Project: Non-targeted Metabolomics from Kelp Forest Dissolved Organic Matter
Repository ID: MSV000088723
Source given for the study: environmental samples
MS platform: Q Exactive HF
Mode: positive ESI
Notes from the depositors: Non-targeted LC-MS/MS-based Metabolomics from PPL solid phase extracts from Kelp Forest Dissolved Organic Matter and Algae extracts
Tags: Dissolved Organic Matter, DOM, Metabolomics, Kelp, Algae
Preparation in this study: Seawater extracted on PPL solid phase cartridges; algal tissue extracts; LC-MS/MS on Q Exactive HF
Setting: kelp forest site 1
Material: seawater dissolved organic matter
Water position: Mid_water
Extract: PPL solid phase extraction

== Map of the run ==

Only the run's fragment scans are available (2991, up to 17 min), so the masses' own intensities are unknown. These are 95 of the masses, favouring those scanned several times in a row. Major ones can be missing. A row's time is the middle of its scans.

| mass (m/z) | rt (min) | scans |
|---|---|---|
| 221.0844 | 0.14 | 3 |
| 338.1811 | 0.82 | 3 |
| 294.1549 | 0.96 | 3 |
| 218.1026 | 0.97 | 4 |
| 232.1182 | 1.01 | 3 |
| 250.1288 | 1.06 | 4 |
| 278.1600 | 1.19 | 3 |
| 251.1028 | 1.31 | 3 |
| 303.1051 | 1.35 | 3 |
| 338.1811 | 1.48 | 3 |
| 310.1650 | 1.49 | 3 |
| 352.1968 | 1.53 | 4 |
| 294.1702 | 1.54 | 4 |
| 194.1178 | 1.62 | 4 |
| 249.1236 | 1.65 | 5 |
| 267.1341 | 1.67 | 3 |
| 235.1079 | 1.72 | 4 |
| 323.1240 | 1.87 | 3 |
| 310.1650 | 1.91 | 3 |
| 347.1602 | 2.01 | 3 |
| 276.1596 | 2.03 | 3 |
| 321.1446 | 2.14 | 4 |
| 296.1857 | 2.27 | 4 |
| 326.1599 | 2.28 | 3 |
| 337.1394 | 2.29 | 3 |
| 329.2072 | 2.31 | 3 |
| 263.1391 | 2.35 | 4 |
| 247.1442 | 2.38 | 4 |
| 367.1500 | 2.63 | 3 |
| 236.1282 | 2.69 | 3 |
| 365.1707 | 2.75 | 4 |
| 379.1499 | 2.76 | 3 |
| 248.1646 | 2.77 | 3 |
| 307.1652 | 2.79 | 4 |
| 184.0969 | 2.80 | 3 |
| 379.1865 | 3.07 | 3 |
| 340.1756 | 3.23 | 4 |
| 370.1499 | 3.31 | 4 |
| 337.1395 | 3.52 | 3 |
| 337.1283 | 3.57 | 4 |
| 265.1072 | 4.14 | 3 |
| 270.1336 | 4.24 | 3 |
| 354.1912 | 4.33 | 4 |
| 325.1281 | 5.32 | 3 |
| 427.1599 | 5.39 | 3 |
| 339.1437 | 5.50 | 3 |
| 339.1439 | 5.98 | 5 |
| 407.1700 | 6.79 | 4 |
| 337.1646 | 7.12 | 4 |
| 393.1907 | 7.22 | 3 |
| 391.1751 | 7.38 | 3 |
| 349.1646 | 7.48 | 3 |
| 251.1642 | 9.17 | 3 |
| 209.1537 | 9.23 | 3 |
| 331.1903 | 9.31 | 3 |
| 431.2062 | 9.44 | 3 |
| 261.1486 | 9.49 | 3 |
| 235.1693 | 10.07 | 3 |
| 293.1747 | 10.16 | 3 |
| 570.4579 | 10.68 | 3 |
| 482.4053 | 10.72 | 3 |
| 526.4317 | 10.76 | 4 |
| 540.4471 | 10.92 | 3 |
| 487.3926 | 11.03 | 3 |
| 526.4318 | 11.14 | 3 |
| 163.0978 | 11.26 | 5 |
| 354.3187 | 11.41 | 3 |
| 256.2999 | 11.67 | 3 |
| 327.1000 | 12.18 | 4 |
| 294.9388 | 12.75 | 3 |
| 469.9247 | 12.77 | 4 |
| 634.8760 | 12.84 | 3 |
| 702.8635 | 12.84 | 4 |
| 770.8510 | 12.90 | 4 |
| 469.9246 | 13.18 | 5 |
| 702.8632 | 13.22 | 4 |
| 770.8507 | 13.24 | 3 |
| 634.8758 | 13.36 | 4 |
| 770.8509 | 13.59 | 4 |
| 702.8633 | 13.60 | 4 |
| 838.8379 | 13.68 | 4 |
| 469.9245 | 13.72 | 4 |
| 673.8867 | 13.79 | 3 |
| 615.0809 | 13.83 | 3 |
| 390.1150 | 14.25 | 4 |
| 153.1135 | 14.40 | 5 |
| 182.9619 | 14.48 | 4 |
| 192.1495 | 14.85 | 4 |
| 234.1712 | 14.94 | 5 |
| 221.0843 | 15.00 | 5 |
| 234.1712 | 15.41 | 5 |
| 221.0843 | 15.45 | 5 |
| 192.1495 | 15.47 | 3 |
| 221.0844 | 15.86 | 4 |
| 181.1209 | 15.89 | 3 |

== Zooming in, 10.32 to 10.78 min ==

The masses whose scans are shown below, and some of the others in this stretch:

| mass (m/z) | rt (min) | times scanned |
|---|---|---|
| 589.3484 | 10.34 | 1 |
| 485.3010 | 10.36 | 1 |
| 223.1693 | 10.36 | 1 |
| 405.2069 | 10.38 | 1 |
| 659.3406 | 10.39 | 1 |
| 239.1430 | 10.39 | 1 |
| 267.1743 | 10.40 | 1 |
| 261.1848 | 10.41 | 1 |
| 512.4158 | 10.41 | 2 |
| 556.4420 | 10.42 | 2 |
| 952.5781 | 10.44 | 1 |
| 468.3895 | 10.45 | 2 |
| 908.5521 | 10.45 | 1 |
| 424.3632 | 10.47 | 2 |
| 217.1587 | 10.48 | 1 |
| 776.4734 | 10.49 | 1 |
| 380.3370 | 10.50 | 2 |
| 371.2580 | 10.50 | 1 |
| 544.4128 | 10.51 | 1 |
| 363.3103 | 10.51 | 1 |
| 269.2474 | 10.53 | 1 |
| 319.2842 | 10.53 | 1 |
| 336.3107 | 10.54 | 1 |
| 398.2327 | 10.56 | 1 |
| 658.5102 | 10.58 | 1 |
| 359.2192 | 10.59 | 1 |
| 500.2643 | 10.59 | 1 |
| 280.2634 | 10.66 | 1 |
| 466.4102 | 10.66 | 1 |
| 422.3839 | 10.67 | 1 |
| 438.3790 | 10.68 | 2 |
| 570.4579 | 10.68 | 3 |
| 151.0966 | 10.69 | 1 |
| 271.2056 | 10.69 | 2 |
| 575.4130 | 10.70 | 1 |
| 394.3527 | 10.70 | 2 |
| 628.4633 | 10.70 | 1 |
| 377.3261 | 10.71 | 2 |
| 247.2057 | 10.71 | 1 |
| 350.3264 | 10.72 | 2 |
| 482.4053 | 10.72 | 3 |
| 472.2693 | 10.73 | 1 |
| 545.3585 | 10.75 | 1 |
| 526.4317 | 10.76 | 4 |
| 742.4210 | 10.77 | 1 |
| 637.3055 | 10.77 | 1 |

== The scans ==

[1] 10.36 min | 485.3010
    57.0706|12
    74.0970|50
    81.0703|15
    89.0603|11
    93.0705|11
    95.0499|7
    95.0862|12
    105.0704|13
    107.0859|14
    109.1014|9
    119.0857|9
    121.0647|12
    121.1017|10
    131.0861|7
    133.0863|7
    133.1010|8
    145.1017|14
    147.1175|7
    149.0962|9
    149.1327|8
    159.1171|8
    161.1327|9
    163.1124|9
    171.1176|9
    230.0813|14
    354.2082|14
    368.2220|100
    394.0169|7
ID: Tentative composition C28H41N2O5+.
Fragment ions:
57.0706 = C4H9+
74.0970 = C4H12N+
81.0703 = C6H9+
93.0705 = C7H9+
95.0499 = C6H7O+
95.0862 = C7H11+
105.0704 = C8H9+
107.0859 = C8H11+
109.1014 = C8H13+
119.0857 = C9H11+
121.0647 = C8H9O+
121.1017 = C9H13+
131.0861 = C10H11+
133.1010 = C10H13+
145.1017 = C11H13+
147.1175 = C11H15+
149.0962 = C10H13O+
149.1327 = C11H17+
159.1171 = C12H15+
161.1327 = C12H17+
163.1124 = C11H15O+
171.1176 = C13H15+
230.0813 = C13H12NO3+
354.2082 = C22H28NO3+ (loss of C6H13NO2)
368.2220 = C23H30NO3+ (loss of C5H11NO2)

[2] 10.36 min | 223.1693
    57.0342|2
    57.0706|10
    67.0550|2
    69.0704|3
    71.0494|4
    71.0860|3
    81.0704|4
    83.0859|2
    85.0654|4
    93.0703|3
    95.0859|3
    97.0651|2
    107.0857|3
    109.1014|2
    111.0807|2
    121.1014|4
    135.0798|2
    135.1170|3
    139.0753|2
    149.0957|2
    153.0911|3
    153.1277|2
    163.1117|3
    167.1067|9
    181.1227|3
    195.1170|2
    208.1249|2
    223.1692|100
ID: Composition C14H23O2+; not identified further.
Fragment ions:
57.0342 = C3H5O+ (loss of C11H18O)
57.0706 = C4H9+ (loss of C10H14O2)
67.0550 = C5H7+ (loss of C9H16O2)
69.0704 = C5H9+ (loss of C9H14O2)
71.0494 = C4H7O+ (loss of C10H16O)
71.0860 = C5H11+ (loss of C9H12O2)
81.0704 = C6H9+ (loss of C8H14O2)
83.0859 = C6H11+ (loss of C8H12O2)
85.0654 = C5H9O+ (loss of C9H14O)
93.0703 = C7H9+ (loss of C7H14O2)
95.0859 = C7H11+ (loss of C7H12O2)
97.0651 = C6H9O+ (loss of C8H14O)
107.0857 = C8H11+ (loss of C6H12O2)
109.1014 = C8H13+ (loss of C6H10O2)
111.0807 = C7H11O+ (loss of C7H12O)
121.1014 = C9H13+ (loss of C5H10O2)
135.1170 = C10H15+ (loss of C4H8O2)
139.0753 = C8H11O2+ (loss of C6H12)
149.0957 = C10H13O+ (loss of C4H10O)
153.0911 = C9H13O2+ (loss of C5H10)
153.1277 = C10H17O+ (loss of C4H6O)
163.1117 = C11H15O+ (loss of C3H8O)
167.1067 = C10H15O2+ (loss of C4H8)
181.1227 = C11H17O2+ (loss of C3H6)
223.1692 = C14H23O2+ (precursor)

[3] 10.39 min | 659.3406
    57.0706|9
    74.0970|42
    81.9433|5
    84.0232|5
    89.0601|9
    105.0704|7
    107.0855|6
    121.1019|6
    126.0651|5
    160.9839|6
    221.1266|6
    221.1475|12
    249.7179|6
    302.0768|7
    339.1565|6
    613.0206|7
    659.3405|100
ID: By mass alone: 121.1019 C9H13+, 107.0855 C8H11+, 105.0704 C8H9+, 89.0601 C4H9O2+, 74.0970 C4H12N+. Commonly read as 89.0601 (polyethylene glycol unit), though other structures fit.

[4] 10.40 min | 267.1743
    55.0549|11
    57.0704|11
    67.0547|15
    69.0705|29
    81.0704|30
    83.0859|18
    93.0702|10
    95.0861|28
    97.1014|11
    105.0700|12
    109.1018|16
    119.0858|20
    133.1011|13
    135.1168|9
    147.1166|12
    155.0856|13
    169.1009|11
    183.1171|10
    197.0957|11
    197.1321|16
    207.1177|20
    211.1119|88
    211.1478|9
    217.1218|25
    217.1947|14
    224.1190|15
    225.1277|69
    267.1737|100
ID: Composition C19H23O+; not identified further.
Fragment ions:
55.0549 = C4H7+
57.0704 = C4H9+
67.0547 = C5H7+
69.0705 = C5H9+ (loss of C14H14O)
81.0704 = C6H9+ (loss of C13H14O)
83.0859 = C6H11+ (loss of C13H12O)
93.0702 = C7H9+ (loss of C12H14O)
95.0861 = C7H11+ (loss of C12H12O)
97.1014 = C7H13+ (loss of C12H10O)
105.0700 = C8H9+ (loss of C11H14O)
109.1018 = C8H13+ (loss of C11H10O)
119.0858 = C9H11+ (loss of C10H12O)
133.1011 = C10H13+ (loss of C9H10O)
135.1168 = C10H15+ (loss of C9H8O)
147.1166 = C11H15+ (loss of C8H8O)
155.0856 = C12H11+ (loss of C7H12O)
169.1009 = C13H13+ (loss of C6H10O)
183.1171 = C14H15+ (loss of C5H8O)
197.0957 = C14H13O+ (loss of C5H10)
197.1321 = C15H17+ (loss of C4H6O)
207.1177 = C16H15+ (loss of C3H8O)
211.1119 = C15H15O+ (loss of C4H8)
211.1478 = C16H19+ (loss of C3H4O)
225.1277 = C16H17O+ (loss of C3H6)
267.1737 = C19H23O+ (precursor)

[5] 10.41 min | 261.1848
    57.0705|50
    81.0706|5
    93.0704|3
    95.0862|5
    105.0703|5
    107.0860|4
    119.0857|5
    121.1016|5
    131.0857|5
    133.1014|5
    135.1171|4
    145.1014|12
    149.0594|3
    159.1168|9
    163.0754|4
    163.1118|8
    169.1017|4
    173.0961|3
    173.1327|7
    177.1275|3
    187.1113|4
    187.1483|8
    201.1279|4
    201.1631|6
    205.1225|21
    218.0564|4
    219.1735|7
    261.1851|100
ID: Ion C17H25O2+, likely [M+H]+ of C17H24O2; structure open.
Fragment ions:
57.0705 = C4H9+
81.0706 = C6H9+ (loss of C11H16O2)
93.0704 = C7H9+ (loss of C10H16O2)
95.0862 = C7H11+ (loss of C10H14O2)
105.0703 = C8H9+ (loss of C9H16O2)
107.0860 = C8H11+ (loss of C9H14O2)
119.0857 = C9H11+ (loss of C8H14O2)
121.1016 = C9H13+ (loss of C8H12O2)
131.0857 = C10H11+ (loss of C7H14O2)
133.1014 = C10H13+ (loss of C7H12O2)
135.1171 = C10H15+ (loss of C7H10O2)
145.1014 = C11H13+ (loss of C6H12O2)
149.0594 = C9H9O2+ (loss of C8H16)
159.1168 = C12H15+ (loss of C5H10O2)
163.0754 = C10H11O2+ (loss of C7H14)
163.1118 = C11H15O+ (loss of C6H10O)
173.0961 = C12H13O+ (loss of C5H12O)
173.1327 = C13H17+ (loss of C4H8O2)
177.1275 = C12H17O+ (loss of C5H8O)
187.1113 = C13H15O+ (loss of C4H10O)
187.1483 = C14H19+ (loss of C3H6O2)
201.1279 = C14H17O+ (loss of C3H8O)
205.1225 = C13H17O2+ (loss of C4H8)
261.1851 = C17H25O2+ (precursor)

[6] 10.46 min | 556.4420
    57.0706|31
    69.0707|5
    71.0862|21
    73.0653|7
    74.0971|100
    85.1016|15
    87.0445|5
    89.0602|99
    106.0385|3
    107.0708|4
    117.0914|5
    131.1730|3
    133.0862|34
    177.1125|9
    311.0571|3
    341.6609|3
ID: Composition C28H62NO9+; not identified further. Class: Organooxygen compounds.
Fragment ions:
57.0706 = C4H9+
69.0707 = C5H9+
71.0862 = C5H11+
73.0653 = C4H9O+
85.1016 = C6H13+
87.0445 = C4H7O2+
89.0602 = C4H9O2+
117.0914 = C6H13O2+
133.0862 = C6H13O3+
177.1125 = C8H17O4+

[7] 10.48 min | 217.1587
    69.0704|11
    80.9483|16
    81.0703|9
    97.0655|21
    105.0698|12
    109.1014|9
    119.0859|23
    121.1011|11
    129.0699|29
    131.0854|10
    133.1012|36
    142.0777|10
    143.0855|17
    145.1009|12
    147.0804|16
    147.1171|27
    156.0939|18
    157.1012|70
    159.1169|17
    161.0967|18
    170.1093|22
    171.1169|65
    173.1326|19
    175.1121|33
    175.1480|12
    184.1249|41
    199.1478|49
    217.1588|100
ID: Composition C15H21O+; not identified further. May be an in-source fragment.
Fragment ions:
69.0704 = C5H9+ (loss of C10H12O)
81.0703 = C6H9+ (loss of C9H12O)
97.0655 = C6H9O+ (loss of C9H12)
105.0698 = C8H9+ (loss of C7H12O)
109.1014 = C8H13+ (loss of C7H8O)
119.0859 = C9H11+ (loss of C6H10O)
121.1011 = C9H13+ (loss of C6H8O)
129.0699 = C10H9+ (loss of C5H12O)
131.0854 = C10H11+ (loss of C5H10O)
133.1012 = C10H13+ (loss of C5H8O)
142.0777 = C11H10+•
143.0855 = C11H11+ (loss of C4H10O)
145.1009 = C11H13+ (loss of C4H8O)
147.0804 = C10H11O+ (loss of C5H10)
147.1171 = C11H15+ (loss of C4H6O)
156.0939 = C12H12+•
157.1012 = C12H13+ (loss of C3H8O)
159.1169 = C12H15+ (loss of C3H6O)
161.0967 = C11H13O+ (loss of C4H8)
170.1093 = C13H14+•
171.1169 = C13H15+ (loss of C2H6O)
173.1326 = C13H17+ (loss of C2H4O)
175.1121 = C12H15O+ (loss of C3H6)
175.1480 = C13H19+ (loss of C2H2O)
184.1249 = C14H16+•
199.1478 = C15H19+ (loss of H2O)
217.1588 = C15H21O+ (precursor)

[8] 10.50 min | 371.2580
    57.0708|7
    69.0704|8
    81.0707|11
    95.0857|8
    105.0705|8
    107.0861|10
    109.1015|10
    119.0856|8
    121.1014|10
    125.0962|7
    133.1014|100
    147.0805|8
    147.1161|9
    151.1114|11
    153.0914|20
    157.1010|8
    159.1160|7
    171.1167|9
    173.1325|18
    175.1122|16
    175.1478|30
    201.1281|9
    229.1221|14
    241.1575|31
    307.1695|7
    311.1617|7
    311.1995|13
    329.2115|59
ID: Composition C24H35O3+; not identified further.
Fragment ions:
57.0708 = C4H9+
69.0704 = C5H9+
81.0707 = C6H9+
95.0857 = C7H11+
105.0705 = C8H9+
107.0861 = C8H11+
109.1015 = C8H13+
119.0856 = C9H11+
121.1014 = C9H13+
125.0962 = C8H13O+
133.1014 = C10H13+
147.0805 = C10H11O+
151.1114 = C10H15O+
153.0914 = C9H13O2+
157.1010 = C12H13+
171.1167 = C13H15+
173.1325 = C13H17+ (loss of C11H18O3)
175.1122 = C12H15O+ (loss of C12H20O2)
175.1478 = C13H19+ (loss of C11H16O3)
201.1281 = C14H17O+ (loss of C10H18O2)
229.1221 = C15H17O2+ (loss of C9H18O)
329.2115 = C21H29O3+ (loss of C3H6)

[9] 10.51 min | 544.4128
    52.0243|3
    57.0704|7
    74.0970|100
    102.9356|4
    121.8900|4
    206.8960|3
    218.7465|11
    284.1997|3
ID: By mass alone: 74.0970 C4H12N+, 57.0704 C4H9+. Formula candidates: C30H59NO5P+ 0.25.

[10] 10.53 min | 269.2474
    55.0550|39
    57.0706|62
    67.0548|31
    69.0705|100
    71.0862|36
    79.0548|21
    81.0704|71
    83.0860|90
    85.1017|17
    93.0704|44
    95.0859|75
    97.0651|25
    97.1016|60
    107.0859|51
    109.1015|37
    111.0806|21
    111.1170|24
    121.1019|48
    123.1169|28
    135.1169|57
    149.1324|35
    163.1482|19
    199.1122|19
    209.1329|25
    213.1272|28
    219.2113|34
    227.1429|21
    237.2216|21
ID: Composition C17H33O2+; not identified further.
Fragment ions:
55.0550 = C4H7+
57.0706 = C4H9+
67.0548 = C5H7+
69.0705 = C5H9+
71.0862 = C5H11+ (loss of C12H22O2)
79.0548 = C6H7+
81.0704 = C6H9+ (loss of C11H24O2)
83.0860 = C6H11+ (loss of C11H22O2)
85.1017 = C6H13+ (loss of C11H20O2)
93.0704 = C7H9+
95.0859 = C7H11+ (loss of C10H22O2)
97.0651 = C6H9O+ (loss of C11H24O)
97.1016 = C7H13+ (loss of C10H20O2)
107.0859 = C8H11+
109.1015 = C8H13+ (loss of C9H20O2)
111.0806 = C7H11O+ (loss of C10H22O)
111.1170 = C8H15+ (loss of C9H18O2)
121.1019 = C9H13+
123.1169 = C9H15+ (loss of C8H18O2)
135.1169 = C10H15+
219.2113 = C16H27+
237.2216 = C16H29O+ (loss of CH4O)

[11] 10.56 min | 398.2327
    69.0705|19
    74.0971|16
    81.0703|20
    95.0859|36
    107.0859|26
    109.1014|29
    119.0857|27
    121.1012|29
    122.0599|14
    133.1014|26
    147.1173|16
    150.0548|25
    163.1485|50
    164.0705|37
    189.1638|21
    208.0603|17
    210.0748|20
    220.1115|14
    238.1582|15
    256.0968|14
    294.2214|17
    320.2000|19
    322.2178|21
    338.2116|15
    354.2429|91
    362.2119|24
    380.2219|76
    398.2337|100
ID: Composition C24H32NO4+; not identified further.
Fragment ions:
69.0705 = C5H9+
74.0971 = C4H12N+
81.0703 = C6H9+
95.0859 = C7H11+
107.0859 = C8H11+
109.1014 = C8H13+
119.0857 = C9H11+
121.1012 = C9H13+
122.0599 = C7H8NO+
133.1014 = C10H13+
147.1173 = C11H15+
150.0548 = C8H8NO2+
163.1485 = C12H19+
164.0705 = C9H10NO2+
189.1638 = C14H21+
208.0603 = C10H10NO4+ (loss of C14H22)
256.0968 = C15H14NO3+ (loss of C9H18O)
320.2000 = C19H28O4+•
322.2178 = C22H28NO+ (loss of C2H4O3)
338.2116 = C22H28NO2+ (loss of C2H4O2)
354.2429 = C23H32NO2+ (loss of CO2)
362.2119 = C24H28NO2+ (loss of 2 H2O)
380.2219 = C24H30NO3+ (loss of H2O)
398.2337 = C24H32NO4+ (precursor)

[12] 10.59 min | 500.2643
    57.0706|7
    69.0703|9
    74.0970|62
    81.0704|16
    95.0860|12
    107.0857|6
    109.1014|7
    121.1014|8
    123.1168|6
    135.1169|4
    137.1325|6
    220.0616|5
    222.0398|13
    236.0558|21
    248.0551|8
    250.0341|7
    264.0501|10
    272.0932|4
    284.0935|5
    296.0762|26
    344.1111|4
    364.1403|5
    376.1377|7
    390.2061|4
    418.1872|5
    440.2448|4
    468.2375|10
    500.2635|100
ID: Ion C28H38NO7+, likely [M+H]+ of C28H37NO7; structure open.
Fragment ions:
57.0706 = C4H9+
69.0703 = C5H9+
74.0970 = C4H12N+
81.0704 = C6H9+
95.0860 = C7H11+
107.0857 = C8H11+
109.1014 = C8H13+
121.1014 = C9H13+
123.1168 = C9H15+
135.1169 = C10H15+
137.1325 = C10H17+
220.0616 = C11H10NO4+
222.0398 = C10H8NO5+
236.0558 = C11H10NO5+
248.0551 = C12H10NO5+
264.0501 = C12H10NO6+
272.0932 = C15H14NO4+
284.0935 = C16H14NO4+
364.1403 = C18H22NO7+ (loss of C10H16)
418.1872 = C22H28NO7+ (loss of C6H10)
440.2448 = C26H34NO5+ (loss of C2H4O2)
500.2635 = C28H38NO7+ (precursor)

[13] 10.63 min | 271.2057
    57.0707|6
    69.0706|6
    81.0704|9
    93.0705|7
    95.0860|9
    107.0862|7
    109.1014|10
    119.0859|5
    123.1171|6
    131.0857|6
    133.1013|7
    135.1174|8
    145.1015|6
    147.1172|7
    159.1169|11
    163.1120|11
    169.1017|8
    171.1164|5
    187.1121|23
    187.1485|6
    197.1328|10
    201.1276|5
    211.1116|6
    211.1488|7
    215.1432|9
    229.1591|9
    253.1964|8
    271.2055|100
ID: Composition C19H27O+; not identified further. This scan alone may not settle the call.
Fragment ions:
57.0707 = C4H9+
69.0706 = C5H9+
81.0704 = C6H9+ (loss of C13H18O)
93.0705 = C7H9+ (loss of C12H18O)
95.0860 = C7H11+ (loss of C12H16O)
107.0862 = C8H11+ (loss of C11H16O)
109.1014 = C8H13+ (loss of C11H14O)
119.0859 = C9H11+ (loss of C10H16O)
123.1171 = C9H15+ (loss of C10H12O)
131.0857 = C10H11+ (loss of C9H16O)
133.1013 = C10H13+ (loss of C9H14O)
135.1174 = C10H15+ (loss of C9H12O)
145.1015 = C11H13+ (loss of C8H14O)
147.1172 = C11H15+ (loss of C8H12O)
159.1169 = C12H15+ (loss of C7H12O)
163.1120 = C11H15O+ (loss of C8H12)
169.1017 = C13H13+ (loss of C6H14O)
171.1164 = C13H15+ (loss of C6H12O)
187.1121 = C13H15O+ (loss of C6H12)
187.1485 = C14H19+ (loss of C5H8O)
197.1328 = C15H17+ (loss of C4H10O)
201.1276 = C14H17O+ (loss of C5H10)
211.1488 = C16H19+ (loss of C3H8O)
215.1432 = C15H19O+ (loss of C4H8)
229.1591 = C16H21O+ (loss of C3H6)
253.1964 = C19H25+ (loss of H2O)
271.2055 = C19H27O+ (precursor)
Ranked candidates for C19H26O [M+H]+:
CC(C)c1ccc2c(c1)C(=O)CC1C(C)CCCC21C (in silico), p=0.07
1,1,4a-trimethyl-7-propan-2-yl-3,4-dihydro-2H-fluoren-9-ol, CC(C)c1ccc2c(c1)C(O)=C1C(C)(C)CCCC12C, p=0.05
none of these, p=0.88

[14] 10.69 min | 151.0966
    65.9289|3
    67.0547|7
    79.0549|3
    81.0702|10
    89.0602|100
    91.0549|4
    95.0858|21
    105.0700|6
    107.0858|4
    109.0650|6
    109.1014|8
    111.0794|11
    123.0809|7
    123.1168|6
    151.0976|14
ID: Composition C6H15O4+; not identified further. Class: Organooxygen compounds. May be an in-source fragment.
Fragment ions:
67.0547 = C5H7+
89.0602 = C4H9O2+ (loss of C2H6O2)
151.0976 = C6H15O4+ (precursor)

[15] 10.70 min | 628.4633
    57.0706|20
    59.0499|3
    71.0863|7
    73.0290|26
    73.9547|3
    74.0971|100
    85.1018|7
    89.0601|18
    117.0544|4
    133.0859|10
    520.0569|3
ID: Composition C31H66NO11+; not identified further.
Fragment ions:
57.0706 = C4H9+
71.0863 = C5H11+
73.0290 = C3H5O2+
85.1018 = C6H13+
89.0601 = C4H9O2+
117.0544 = C5H9O3+
133.0859 = C6H13O3+

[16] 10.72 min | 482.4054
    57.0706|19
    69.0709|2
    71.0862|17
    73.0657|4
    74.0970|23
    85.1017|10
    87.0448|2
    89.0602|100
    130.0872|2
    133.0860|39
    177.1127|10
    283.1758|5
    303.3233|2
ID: Composition C25H56NO7+; not identified further.
Fragment ions:
57.0706 = C4H9+
71.0862 = C5H11+
73.0657 = C4H9O+
85.1017 = C6H13+
283.1758 = C12H27O7+ (loss of C13H29N)

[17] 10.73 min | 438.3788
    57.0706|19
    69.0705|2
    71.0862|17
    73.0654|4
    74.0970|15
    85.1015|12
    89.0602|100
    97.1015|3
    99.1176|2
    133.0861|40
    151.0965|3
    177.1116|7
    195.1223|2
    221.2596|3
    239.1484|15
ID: Ion C23H52NO6+, likely [M+NH4]+ of C23H48O6; structure open.
Fragment ions:
57.0706 = C4H9+
71.0862 = C5H11+
85.1015 = C6H13+

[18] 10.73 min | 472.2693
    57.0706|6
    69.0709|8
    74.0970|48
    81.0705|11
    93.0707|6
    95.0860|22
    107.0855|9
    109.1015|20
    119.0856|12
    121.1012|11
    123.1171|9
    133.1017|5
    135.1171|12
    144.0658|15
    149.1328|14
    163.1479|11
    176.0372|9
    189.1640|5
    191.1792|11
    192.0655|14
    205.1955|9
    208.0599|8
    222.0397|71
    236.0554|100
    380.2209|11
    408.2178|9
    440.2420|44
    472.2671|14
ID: Ion C27H38NO6+, likely [M+H]+ of C27H37NO6; structure open.
Fragment ions:
57.0706 = C4H9+
69.0709 = C5H9+
74.0970 = C4H12N+
81.0705 = C6H9+
93.0707 = C7H9+
95.0860 = C7H11+
107.0855 = C8H11+
109.1015 = C8H13+
119.0856 = C9H11+
121.1012 = C9H13+
123.1171 = C9H15+
133.1017 = C10H13+
135.1171 = C10H15+
144.0658 = C6H10NO3+
149.1328 = C11H17+
163.1479 = C12H19+
189.1640 = C14H21+
191.1792 = C14H23+
192.0655 = C10H10NO3+
205.1955 = C15H25+
222.0397 = C10H8NO5+
236.0554 = C11H10NO5+
380.2209 = C21H32O6+•
408.2178 = C25H30NO4+
472.2671 = C27H38NO6+ (precursor)

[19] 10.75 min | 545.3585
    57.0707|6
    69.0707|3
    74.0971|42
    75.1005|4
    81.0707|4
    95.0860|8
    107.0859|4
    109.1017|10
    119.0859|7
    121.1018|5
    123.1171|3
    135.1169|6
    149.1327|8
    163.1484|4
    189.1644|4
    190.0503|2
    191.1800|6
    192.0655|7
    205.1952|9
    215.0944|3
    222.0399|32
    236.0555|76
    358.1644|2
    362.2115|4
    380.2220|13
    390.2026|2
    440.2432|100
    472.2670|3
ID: By mass alone: 149.1327 C11H17+, 135.1169 C10H15+, 119.0859 C9H11+, 109.1017 C8H13+, 95.0860 C7H11+, 74.0971 C4H12N+. Formula candidates: C31H49N2O6+ 0.30.

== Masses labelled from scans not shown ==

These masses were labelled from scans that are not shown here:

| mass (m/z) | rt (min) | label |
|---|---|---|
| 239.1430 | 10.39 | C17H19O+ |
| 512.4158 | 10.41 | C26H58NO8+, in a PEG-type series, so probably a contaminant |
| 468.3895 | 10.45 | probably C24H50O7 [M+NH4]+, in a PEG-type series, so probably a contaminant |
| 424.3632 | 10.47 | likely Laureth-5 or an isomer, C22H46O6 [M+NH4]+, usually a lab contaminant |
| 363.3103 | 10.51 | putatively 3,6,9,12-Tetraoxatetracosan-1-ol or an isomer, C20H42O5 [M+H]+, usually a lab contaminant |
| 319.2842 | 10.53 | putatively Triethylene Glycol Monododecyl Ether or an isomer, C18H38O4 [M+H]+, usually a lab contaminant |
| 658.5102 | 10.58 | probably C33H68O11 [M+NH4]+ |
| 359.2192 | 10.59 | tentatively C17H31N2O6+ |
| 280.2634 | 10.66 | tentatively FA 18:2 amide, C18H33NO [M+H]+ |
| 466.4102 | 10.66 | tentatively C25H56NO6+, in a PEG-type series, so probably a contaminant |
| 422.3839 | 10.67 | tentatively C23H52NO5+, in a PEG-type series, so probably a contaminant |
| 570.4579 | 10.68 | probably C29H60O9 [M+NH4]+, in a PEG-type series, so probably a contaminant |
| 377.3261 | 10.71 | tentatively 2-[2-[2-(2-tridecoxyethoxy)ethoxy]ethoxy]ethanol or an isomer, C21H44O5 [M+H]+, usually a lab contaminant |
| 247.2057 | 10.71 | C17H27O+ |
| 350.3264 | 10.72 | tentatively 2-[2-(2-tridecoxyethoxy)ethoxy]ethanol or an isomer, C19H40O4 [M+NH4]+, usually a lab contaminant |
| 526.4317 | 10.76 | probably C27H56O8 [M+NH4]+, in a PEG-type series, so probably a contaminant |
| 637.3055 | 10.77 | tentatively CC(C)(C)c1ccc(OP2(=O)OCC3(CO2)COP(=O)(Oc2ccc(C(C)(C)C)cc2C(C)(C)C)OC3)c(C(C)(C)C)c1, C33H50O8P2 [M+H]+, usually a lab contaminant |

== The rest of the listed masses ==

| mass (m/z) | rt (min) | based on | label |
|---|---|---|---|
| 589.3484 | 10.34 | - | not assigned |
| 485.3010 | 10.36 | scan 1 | tentatively C28H41N2O5+ |
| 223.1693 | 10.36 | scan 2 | C14H23O2+ |
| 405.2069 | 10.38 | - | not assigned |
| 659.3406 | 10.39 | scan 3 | not assigned |
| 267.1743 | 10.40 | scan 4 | C19H23O+ |
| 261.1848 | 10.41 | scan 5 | probably C17H24O2 [M+H]+ |
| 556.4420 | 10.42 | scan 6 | C28H62NO9+, in a PEG-type series, so probably a contaminant |
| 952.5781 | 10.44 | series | likely an ethoxylated polymer, in a series with steps of C2H4O |
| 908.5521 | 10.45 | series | likely an ethoxylated polymer, in a series with steps of C2H4O |
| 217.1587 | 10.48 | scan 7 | C15H21O+ |
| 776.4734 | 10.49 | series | likely an ethoxylated polymer, in a series with steps of C2H4O |
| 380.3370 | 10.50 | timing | probably [M+NH4]+ of the molecule that gives 363.3103 (putatively 3,6,9,12-Tetraoxatetracosan-1-ol or an isomer), usually a lab contaminant |
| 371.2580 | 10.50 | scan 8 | C24H35O3+ |
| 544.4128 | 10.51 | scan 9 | not assigned |
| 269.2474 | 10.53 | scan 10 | C17H33O2+ |
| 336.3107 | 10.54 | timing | probably [M+NH4]+ of the molecule that gives 319.2842 (putatively Triethylene Glycol Monododecyl Ether or an isomer), usually a lab contaminant |
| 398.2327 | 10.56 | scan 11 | C24H32NO4+ |
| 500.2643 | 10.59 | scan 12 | probably C28H37NO7 [M+H]+ |
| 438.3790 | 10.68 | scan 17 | probably C23H48O6 [M+NH4]+, in a PEG-type series, so probably a contaminant |
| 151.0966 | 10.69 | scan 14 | C6H15O4+ |
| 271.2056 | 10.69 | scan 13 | probably C19H27O+ |
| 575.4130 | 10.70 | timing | probably [M+Na]+ of the molecule that gives 570.4579 (C29H60O9), in a PEG-type series, so probably a contaminant |
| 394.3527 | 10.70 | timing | probably [M+NH4]+ of the molecule that gives 377.3261 (C21H44O5), usually a lab contaminant |
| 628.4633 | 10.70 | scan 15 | C31H66NO11+ |
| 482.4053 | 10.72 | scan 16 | C25H56NO7+, in a PEG-type series, so probably a contaminant |
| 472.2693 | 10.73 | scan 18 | probably C27H37NO6 [M+H]+ |
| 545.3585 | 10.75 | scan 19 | not assigned |
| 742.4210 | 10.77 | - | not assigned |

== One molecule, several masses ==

- At 10.51 min, 2 masses probably come from one molecule, putatively 3,6,9,12-Tetraoxatetracosan-1-ol or an isomer (C20H42O5), usually a lab contaminant: 363.3103 [M+H]+ and 380.3370 [M+NH4]+.
- At 10.53 min, 2 masses probably come from one molecule, putatively Triethylene Glycol Monododecyl Ether or an isomer (C18H38O4), usually a lab contaminant: 319.2842 [M+H]+ and 336.3107 [M+NH4]+.
- At 10.68 min, 2 masses probably come from one molecule, C29H60O9, in a PEG-type series, so probably a contaminant: 570.4579 [M+NH4]+ and 575.4130 [M+Na]+.
- At 10.71 min, 2 masses probably come from one molecule, tentatively 2-[2-[2-(2-tridecoxyethoxy)ethoxy]ethoxy]ethanol or an isomer (C21H44O5), usually a lab contaminant: 377.3261 [M+H]+ and 394.3527 [M+NH4]+.